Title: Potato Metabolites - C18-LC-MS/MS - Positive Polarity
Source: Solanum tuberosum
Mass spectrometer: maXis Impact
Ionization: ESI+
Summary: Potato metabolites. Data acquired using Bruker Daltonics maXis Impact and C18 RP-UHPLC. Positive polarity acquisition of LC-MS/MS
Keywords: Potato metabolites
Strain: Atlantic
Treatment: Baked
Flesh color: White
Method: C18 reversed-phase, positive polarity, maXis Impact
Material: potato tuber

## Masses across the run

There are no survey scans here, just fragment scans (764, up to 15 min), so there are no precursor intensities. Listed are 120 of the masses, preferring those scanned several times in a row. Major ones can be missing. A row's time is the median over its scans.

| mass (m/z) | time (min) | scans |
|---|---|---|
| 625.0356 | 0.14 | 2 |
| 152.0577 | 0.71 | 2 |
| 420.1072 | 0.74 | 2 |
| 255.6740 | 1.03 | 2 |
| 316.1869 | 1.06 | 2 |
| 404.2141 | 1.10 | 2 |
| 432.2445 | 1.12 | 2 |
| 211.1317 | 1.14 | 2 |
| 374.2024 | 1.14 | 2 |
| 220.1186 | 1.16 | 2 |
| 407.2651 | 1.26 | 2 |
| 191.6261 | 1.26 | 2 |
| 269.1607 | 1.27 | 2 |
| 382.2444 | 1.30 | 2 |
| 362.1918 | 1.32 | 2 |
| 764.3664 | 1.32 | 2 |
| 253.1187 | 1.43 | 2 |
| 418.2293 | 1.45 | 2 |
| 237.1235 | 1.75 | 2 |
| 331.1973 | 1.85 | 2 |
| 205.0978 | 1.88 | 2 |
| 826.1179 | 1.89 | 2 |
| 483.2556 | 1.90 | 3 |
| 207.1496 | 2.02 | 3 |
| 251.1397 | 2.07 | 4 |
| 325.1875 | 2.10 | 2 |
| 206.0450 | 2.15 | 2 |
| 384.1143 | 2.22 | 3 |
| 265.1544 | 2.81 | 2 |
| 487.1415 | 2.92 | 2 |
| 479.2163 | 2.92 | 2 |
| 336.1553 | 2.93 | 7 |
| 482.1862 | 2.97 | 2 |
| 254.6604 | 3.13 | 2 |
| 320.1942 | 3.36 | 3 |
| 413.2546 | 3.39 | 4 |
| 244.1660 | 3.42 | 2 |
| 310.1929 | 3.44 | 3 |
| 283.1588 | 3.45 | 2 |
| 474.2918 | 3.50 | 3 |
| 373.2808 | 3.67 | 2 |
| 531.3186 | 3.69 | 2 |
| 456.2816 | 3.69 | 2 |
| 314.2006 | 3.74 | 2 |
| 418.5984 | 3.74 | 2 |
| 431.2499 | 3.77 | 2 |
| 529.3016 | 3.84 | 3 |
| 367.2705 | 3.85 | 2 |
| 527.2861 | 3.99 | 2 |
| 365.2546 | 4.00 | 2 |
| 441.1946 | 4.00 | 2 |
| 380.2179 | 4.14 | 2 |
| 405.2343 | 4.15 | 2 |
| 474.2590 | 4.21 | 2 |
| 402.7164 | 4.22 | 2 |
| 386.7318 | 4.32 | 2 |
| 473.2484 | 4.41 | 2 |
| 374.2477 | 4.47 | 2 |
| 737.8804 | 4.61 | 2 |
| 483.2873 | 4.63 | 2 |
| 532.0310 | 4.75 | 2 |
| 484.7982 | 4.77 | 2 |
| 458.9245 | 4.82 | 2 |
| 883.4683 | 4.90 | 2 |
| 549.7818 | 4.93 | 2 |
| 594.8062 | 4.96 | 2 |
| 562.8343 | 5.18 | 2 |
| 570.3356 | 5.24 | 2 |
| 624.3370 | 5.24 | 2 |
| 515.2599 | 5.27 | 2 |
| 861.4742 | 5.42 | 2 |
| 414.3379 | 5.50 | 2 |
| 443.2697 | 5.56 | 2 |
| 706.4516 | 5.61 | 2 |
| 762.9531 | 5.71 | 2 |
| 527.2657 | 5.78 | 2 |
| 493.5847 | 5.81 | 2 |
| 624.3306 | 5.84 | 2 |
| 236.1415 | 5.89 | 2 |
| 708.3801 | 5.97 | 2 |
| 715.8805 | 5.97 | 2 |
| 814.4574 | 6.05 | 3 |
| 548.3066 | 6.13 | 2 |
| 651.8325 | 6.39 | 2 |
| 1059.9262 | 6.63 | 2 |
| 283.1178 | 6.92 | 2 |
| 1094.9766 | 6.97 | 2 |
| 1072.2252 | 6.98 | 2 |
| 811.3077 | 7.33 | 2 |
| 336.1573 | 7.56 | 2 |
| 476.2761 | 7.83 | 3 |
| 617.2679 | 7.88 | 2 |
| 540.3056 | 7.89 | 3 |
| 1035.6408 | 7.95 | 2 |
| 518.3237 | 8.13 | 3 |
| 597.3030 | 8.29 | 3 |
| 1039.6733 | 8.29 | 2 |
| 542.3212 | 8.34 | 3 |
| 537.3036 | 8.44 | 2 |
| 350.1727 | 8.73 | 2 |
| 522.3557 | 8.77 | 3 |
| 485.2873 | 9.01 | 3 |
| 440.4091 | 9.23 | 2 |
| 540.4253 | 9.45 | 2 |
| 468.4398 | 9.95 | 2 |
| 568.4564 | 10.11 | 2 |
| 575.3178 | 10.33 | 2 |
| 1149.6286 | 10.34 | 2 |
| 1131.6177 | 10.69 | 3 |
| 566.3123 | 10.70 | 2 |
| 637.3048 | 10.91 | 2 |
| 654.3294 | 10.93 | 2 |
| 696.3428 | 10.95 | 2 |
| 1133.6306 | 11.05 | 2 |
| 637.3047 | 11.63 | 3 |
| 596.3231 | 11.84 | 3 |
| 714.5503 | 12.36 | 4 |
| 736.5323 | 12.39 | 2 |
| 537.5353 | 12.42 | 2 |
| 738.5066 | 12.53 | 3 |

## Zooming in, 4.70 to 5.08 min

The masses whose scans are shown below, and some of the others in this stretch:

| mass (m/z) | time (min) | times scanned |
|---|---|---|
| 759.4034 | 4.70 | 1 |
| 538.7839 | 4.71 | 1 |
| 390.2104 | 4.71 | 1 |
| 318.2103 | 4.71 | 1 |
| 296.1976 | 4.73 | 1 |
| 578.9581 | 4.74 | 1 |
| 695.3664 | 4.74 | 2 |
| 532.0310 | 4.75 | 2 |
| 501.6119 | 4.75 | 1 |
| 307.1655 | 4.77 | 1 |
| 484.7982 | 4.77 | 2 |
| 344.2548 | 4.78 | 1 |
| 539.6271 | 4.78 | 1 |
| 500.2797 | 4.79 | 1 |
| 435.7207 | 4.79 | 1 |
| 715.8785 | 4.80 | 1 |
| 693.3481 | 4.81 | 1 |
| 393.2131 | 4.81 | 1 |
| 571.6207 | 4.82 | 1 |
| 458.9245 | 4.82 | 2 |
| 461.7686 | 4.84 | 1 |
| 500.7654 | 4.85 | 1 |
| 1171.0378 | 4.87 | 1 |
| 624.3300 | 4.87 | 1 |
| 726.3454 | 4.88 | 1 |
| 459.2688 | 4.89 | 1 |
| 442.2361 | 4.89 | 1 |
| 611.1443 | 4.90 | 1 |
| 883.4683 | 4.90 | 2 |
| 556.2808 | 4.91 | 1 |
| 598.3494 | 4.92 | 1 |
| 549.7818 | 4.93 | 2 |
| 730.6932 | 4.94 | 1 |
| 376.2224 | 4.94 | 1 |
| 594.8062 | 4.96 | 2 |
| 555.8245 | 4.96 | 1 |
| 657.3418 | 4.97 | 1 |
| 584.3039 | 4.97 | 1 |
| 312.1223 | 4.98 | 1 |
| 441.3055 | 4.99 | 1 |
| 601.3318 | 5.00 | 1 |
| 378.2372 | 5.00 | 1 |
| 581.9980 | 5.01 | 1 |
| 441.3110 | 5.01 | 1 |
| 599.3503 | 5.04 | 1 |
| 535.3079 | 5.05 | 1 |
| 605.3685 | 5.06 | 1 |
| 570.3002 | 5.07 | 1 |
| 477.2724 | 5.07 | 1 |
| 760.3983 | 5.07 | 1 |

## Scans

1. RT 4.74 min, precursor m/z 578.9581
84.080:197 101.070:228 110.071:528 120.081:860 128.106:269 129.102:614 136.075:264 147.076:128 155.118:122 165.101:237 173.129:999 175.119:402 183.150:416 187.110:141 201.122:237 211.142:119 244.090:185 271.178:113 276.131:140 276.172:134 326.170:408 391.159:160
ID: Fragments with one fitting formula: 101.070 C4H9N2O+, 84.080 C5H10N+.

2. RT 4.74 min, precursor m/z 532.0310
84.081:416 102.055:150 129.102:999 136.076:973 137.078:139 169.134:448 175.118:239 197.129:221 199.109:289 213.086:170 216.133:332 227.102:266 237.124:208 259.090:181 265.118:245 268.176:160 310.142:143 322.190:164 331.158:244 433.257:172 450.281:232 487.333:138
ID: Fragments with one fitting formula: 102.055 C4H8NO2+, 84.081 C5H10N+.

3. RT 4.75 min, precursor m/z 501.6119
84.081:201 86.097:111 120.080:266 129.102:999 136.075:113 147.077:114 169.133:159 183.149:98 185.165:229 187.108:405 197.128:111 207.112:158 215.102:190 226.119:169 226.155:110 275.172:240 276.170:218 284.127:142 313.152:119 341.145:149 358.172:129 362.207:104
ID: Fragments with one fitting formula: 86.097 C5H12N+, 84.081 C5H10N+.

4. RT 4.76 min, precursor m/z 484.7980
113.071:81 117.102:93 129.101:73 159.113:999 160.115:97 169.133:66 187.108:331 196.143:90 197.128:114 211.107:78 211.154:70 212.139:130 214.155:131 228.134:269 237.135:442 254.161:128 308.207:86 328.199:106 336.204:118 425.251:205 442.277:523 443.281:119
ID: Fragments with one fitting formula: 117.102 C5H13N2O+, 113.071 C5H9N2O+.

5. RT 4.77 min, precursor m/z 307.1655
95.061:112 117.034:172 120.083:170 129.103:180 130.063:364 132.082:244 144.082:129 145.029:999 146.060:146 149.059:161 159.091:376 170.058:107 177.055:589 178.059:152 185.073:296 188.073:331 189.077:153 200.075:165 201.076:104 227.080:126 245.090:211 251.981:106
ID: [M+H]+ of C16H22N2O4; probably COc1cc(C=CC(=O)NCCCCNC(C)=O)ccc1O or a near isomer. A better scan would help confirm this. (p = 0.71).
Chance of each structure for C16H22N2O4 [M+H]+:
COc1cc(C=CC(=O)NCCCCNC(C)=O)ccc1O, p=40%
COc1cc(C=CC(=O)N(CCCCN)C(C)=O)ccc1O, p=4%
not listed, p=56%
Fragment ions:
m/z 95.061 C5H7N2+
m/z 117.034 C8H5O+
m/z 132.082 C9H10N+
m/z 144.082 C10H10N+
m/z 145.029 C9H5O2+
m/z 146.060 C9H8NO+
m/z 149.059 C9H9O2+
m/z 159.091 C10H11N2+
m/z 177.055 C10H9O3+
m/z 227.080 C13H11N2O2+
m/z 245.090 C13H13N2O3+

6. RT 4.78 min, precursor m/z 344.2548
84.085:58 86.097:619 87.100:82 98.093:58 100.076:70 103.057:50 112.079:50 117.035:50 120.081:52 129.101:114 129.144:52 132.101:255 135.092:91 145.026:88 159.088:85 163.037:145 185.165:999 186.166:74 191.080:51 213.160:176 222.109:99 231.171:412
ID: C17H34N3O4+; most likely C17H33N3O4 as [M+H]+. No structure assigned. (p = 0.91).
Fragment ions:
m/z 86.097 C5H12N+
m/z 100.076 C5H10NO+
m/z 132.101 C6H14NO2+
m/z 135.092 C8H11N2+
m/z 185.165 C10H21N2O+
m/z 213.160 C11H21N2O2+
m/z 231.171 C11H23N2O3+

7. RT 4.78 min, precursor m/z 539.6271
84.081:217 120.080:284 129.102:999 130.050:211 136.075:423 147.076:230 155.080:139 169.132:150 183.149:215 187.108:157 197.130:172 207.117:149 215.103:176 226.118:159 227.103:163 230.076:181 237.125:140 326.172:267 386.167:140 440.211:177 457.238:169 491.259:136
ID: Fragments with one fitting formula: 147.076 C5H11N2O3+, 84.081 C5H10N+.

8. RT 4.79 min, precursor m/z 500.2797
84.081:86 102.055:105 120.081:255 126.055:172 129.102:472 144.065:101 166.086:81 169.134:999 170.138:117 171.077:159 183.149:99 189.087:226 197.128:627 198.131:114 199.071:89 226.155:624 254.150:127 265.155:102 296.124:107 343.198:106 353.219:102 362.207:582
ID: Fragments with one fitting formula: 144.065 C6H10NO3+, 102.055 C4H8NO2+, 84.081 C5H10N+.

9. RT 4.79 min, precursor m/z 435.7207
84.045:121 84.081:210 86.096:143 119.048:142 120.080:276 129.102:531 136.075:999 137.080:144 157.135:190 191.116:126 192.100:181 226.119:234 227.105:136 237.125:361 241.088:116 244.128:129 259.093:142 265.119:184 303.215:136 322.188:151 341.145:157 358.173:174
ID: Fragments with one fitting formula: 157.135 C8H17N2O+, 86.096 C5H12N+, 84.081 C5H10N+, 84.045 C4H6NO+.

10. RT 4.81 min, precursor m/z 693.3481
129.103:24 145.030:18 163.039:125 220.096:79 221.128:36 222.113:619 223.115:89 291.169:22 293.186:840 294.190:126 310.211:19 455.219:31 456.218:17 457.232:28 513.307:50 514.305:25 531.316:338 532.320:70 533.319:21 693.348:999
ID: Likely O=C(C=Cc1ccc(O)c(O)c1)NCCCN(CCCCNCCCNC(=O)CCc1ccc(O)c(O)c1)C(=O)CCc1ccc(O)c(O)c1 (C37H48N4O9, [M+H]+). (p = 0.73).
Chance of each structure for C37H48N4O9 [M+H]+:
O=C(C=Cc1ccc(O)c(O)c1)NCCCN(CCCCNCCCNC(=O)CCc1ccc(O)c(O)c1)C(=O)CCc1ccc(O)c(O)c1, p=73%
not listed, p=27%
Fragment ions:
m/z 163.039 C9H7O3+ caffeoyl acylium
m/z 220.096 C12H14NO3+
m/z 221.128 C12H17N2O2+
m/z 222.113 C12H16NO3+
m/z 293.186 C16H25N2O3+ from *CCCCNCCCNC(=O)CCc1ccc(O)c(O)c1
m/z 693.348 precursor

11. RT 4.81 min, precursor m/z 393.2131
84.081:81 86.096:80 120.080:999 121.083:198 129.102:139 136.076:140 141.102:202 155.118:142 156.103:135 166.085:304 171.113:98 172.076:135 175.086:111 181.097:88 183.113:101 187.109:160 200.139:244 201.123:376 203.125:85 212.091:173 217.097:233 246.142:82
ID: [M+H]+ of C19H28N4O5; a weak lead is Leu-Asn-Phe, CC(C)CC(N)C(=O)NC(CC(N)=O)C(=O)NC(Cc1ccccc1)C(=O)O or something close to it. (p = 0.52).
Fragment ions:
m/z 84.081 C5H10N+
m/z 86.096 C5H12N+
m/z 136.076 C8H10NO+
m/z 141.102 C7H13N2O+
m/z 155.118 C8H15N2O+
m/z 156.103 C8H14NO2+
m/z 171.113 C8H15N2O2+
m/z 172.076 C11H10NO+
m/z 175.086 C10H11N2O+
m/z 181.097 C9H13N2O2+
m/z 183.113 C9H15N2O2+
m/z 187.109 C8H15N2O3+
m/z 200.139 C9H18N3O2+
m/z 201.123 C9H17N2O3+
m/z 212.091 C10H14NO4+
m/z 217.097 C12H13N2O2+

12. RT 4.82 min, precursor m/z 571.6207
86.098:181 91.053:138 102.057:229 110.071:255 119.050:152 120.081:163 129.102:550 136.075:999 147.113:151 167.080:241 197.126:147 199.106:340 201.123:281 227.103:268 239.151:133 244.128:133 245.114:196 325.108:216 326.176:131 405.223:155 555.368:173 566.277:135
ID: Unassigned.

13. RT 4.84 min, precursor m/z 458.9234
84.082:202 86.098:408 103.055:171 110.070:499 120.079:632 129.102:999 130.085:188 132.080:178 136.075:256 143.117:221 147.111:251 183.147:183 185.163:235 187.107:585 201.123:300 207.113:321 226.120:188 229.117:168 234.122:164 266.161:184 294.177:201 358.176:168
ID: Fragments with one fitting formula: 147.111 C6H15N2O2+, 103.055 C8H7+, 86.098 C5H12N+, 84.082 C5H10N+.

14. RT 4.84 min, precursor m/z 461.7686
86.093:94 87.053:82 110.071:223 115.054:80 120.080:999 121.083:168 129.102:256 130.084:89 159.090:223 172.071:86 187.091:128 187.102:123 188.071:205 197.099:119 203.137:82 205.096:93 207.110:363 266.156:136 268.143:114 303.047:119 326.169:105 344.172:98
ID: Not annotated.

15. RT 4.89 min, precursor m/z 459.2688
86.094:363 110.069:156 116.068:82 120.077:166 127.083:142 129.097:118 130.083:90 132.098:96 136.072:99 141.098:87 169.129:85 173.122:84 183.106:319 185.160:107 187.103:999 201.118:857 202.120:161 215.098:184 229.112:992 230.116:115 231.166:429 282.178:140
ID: Unknown.

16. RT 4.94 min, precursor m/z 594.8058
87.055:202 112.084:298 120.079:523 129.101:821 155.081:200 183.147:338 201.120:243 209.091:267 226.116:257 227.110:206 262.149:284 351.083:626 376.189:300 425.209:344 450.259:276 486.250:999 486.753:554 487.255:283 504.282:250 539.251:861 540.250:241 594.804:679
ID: Fragments with one fitting formula: 87.055 C3H7N2O+.

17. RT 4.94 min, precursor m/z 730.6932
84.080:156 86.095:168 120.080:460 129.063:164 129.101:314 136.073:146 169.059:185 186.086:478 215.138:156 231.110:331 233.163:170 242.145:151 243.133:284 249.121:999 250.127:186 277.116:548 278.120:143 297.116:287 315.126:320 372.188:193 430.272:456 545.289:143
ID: Fragments with one fitting formula: 86.095 C5H12N+, 84.080 C5H10N+.

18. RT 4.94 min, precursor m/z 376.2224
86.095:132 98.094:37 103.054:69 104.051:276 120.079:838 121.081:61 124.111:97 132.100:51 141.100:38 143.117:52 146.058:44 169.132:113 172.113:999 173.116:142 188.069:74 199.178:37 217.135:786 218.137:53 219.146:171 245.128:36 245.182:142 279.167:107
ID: Tentative composition C17H34N3O4S+. (p = 0.51).
Chance of each structure for C17H33N3O4S [M+H]+:
Met-Leu-Leu, CSCCC(N)C(=O)NC(CC(C)C)C(=O)NC(CC(C)C)C(=O)O, p=8%
Met-Ile-Leu, CCC(C)C(NC(=O)C(N)CCSC)C(=O)NC(CC(C)C)C(=O)O, p=6%
not listed, p=86%
Fragment ions:
m/z 86.095 C5H12N+
m/z 103.054 C8H7+
m/z 124.111 C8H14N+
m/z 143.117 C7H15N2O+
m/z 169.132 C9H17N2O+
m/z 172.113 C12H14N+

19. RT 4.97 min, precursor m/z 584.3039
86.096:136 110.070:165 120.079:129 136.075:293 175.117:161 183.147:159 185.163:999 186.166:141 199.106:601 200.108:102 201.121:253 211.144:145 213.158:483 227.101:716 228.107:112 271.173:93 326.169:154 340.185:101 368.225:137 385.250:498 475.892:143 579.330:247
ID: Fragments with one fitting formula: 86.096 C5H12N+.

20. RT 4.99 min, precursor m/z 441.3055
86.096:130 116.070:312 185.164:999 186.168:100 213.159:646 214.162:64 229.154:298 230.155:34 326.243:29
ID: C22H41N4O5+; most likely C22H40N4O5 as [M+H]+. No structure assigned. A better scan would help confirm this. (p = 0.93).
Fragment ions:
m/z 86.096 C5H12N+
m/z 116.070 C5H10NO2+
m/z 185.164 C10H21N2O+
m/z 213.159 C11H21N2O2+
m/z 229.154 C11H21N2O3+

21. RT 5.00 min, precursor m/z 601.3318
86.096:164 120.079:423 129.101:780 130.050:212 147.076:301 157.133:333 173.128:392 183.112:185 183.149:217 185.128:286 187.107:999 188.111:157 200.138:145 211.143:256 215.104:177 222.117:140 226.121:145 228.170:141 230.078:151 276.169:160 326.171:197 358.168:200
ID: Fragments with one fitting formula: 130.050 C5H8NO3+, 86.096 C5H12N+.

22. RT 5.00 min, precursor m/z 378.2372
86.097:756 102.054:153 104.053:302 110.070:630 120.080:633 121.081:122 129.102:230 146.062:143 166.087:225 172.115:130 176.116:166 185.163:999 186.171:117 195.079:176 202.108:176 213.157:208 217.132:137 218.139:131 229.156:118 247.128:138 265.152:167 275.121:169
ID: Tentative composition C20H32N3O4+. (p = 0.58).
Chance of each structure for C20H31N3O4 [M+H]+:
Ile-Val-Phe, CCC(C)C(N)C(=O)NC(C(=O)NC(Cc1ccccc1)C(=O)O)C(C)C, p=15%
Val-Ile-Phe, CCC(C)C(NC(=O)C(N)C(C)C)C(=O)NC(Cc1ccccc1)C(=O)O, p=12%
Val-Leu-Phe, CC(C)CC(NC(=O)C(N)C(C)C)C(=O)NC(Cc1ccccc1)C(=O)O, p=10%
Leu-Val-Phe, CC(C)CC(N)C(=O)NC(C(=O)NC(Cc1ccccc1)C(=O)O)C(C)C, p=7%
not listed, p=56%
Fragment ions:
m/z 86.097 C5H12N+
m/z 102.054 C4H8NO2+
m/z 110.070 C5H8N3+
m/z 166.087 C9H12NO2+
m/z 202.108 C9H16NO4+
m/z 217.132 C13H17N2O+
m/z 218.139 C10H20NO4+
m/z 229.156 C11H21N2O3+

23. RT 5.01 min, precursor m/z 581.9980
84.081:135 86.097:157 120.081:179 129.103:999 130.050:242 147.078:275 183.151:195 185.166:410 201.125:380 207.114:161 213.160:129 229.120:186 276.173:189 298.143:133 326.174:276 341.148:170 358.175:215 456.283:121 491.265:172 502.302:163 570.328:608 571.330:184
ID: Fragments with one fitting formula: 86.097 C5H12N+, 84.081 C5H10N+.

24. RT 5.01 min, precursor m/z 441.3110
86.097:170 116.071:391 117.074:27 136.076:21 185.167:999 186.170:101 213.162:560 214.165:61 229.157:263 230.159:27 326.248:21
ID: C22H41N4O5+; most likely C22H40N4O5 as [M+H]+. No structure assigned. (p = 1.00).
Fragment ions:
m/z 86.097 C5H12N+
m/z 116.071 C5H10NO2+
m/z 213.162 C11H21N2O2+

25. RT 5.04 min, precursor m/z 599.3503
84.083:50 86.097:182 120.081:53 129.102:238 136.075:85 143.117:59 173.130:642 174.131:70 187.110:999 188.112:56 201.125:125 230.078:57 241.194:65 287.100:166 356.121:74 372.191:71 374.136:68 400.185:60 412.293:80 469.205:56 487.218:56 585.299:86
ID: Fragments with one fitting formula: 86.097 C5H12N+.

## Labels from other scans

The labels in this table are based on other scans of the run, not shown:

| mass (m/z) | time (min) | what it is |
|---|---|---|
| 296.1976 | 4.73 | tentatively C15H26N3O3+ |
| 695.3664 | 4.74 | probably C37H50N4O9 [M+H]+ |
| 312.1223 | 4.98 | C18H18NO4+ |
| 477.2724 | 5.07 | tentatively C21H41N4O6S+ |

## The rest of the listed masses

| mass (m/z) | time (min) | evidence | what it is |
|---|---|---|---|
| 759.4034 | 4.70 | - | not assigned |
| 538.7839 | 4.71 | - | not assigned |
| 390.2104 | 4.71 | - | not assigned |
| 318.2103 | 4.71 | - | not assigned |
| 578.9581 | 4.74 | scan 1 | not assigned |
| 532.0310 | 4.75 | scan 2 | not assigned |
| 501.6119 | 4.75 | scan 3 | not assigned |
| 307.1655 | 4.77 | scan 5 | likely COc1cc(C=CC(=O)NCCCCNC(C)=O)ccc1O or an isomer, C16H22N2O4 [M+H]+ |
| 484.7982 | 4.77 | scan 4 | not assigned |
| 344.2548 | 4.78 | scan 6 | probably C17H33N3O4 [M+H]+ |
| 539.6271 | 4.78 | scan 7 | not assigned |
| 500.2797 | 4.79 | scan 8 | not assigned |
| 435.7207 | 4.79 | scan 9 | not assigned |
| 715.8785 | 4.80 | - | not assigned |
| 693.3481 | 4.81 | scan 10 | likely O=C(C=Cc1ccc(O)c(O)c1)NCCCN(CCCCNCCCNC(=O)CCc1ccc(O)c(O)c1)C(=O)CCc1ccc(O)c(O)c1, C37H48N4O9 [M+H]+ |
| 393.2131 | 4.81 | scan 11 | tentatively Leu-Asn-Phe or an isomer, C19H28N4O5 [M+H]+ |
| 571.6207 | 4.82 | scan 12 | not assigned |
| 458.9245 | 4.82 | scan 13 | not assigned |
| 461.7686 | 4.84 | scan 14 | not assigned |
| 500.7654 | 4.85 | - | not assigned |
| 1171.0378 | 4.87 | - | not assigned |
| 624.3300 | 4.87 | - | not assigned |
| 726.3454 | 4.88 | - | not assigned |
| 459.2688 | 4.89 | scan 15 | not assigned |
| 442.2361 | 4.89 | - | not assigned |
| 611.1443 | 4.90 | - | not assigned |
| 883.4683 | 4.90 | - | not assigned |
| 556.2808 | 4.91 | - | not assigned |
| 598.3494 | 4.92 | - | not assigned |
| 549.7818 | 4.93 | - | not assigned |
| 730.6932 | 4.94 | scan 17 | not assigned |
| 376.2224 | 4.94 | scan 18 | tentatively C17H34N3O4S+ |
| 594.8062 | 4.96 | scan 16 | not assigned |
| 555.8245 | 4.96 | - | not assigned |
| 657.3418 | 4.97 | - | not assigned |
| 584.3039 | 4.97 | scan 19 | not assigned |
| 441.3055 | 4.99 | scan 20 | probably C22H40N4O5 [M+H]+ |
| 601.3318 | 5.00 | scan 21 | not assigned |
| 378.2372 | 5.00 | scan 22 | tentatively C20H32N3O4+ |
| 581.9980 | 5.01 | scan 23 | not assigned |
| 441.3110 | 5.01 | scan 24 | probably C22H40N4O5 [M+H]+ |
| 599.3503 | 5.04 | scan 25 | not assigned |
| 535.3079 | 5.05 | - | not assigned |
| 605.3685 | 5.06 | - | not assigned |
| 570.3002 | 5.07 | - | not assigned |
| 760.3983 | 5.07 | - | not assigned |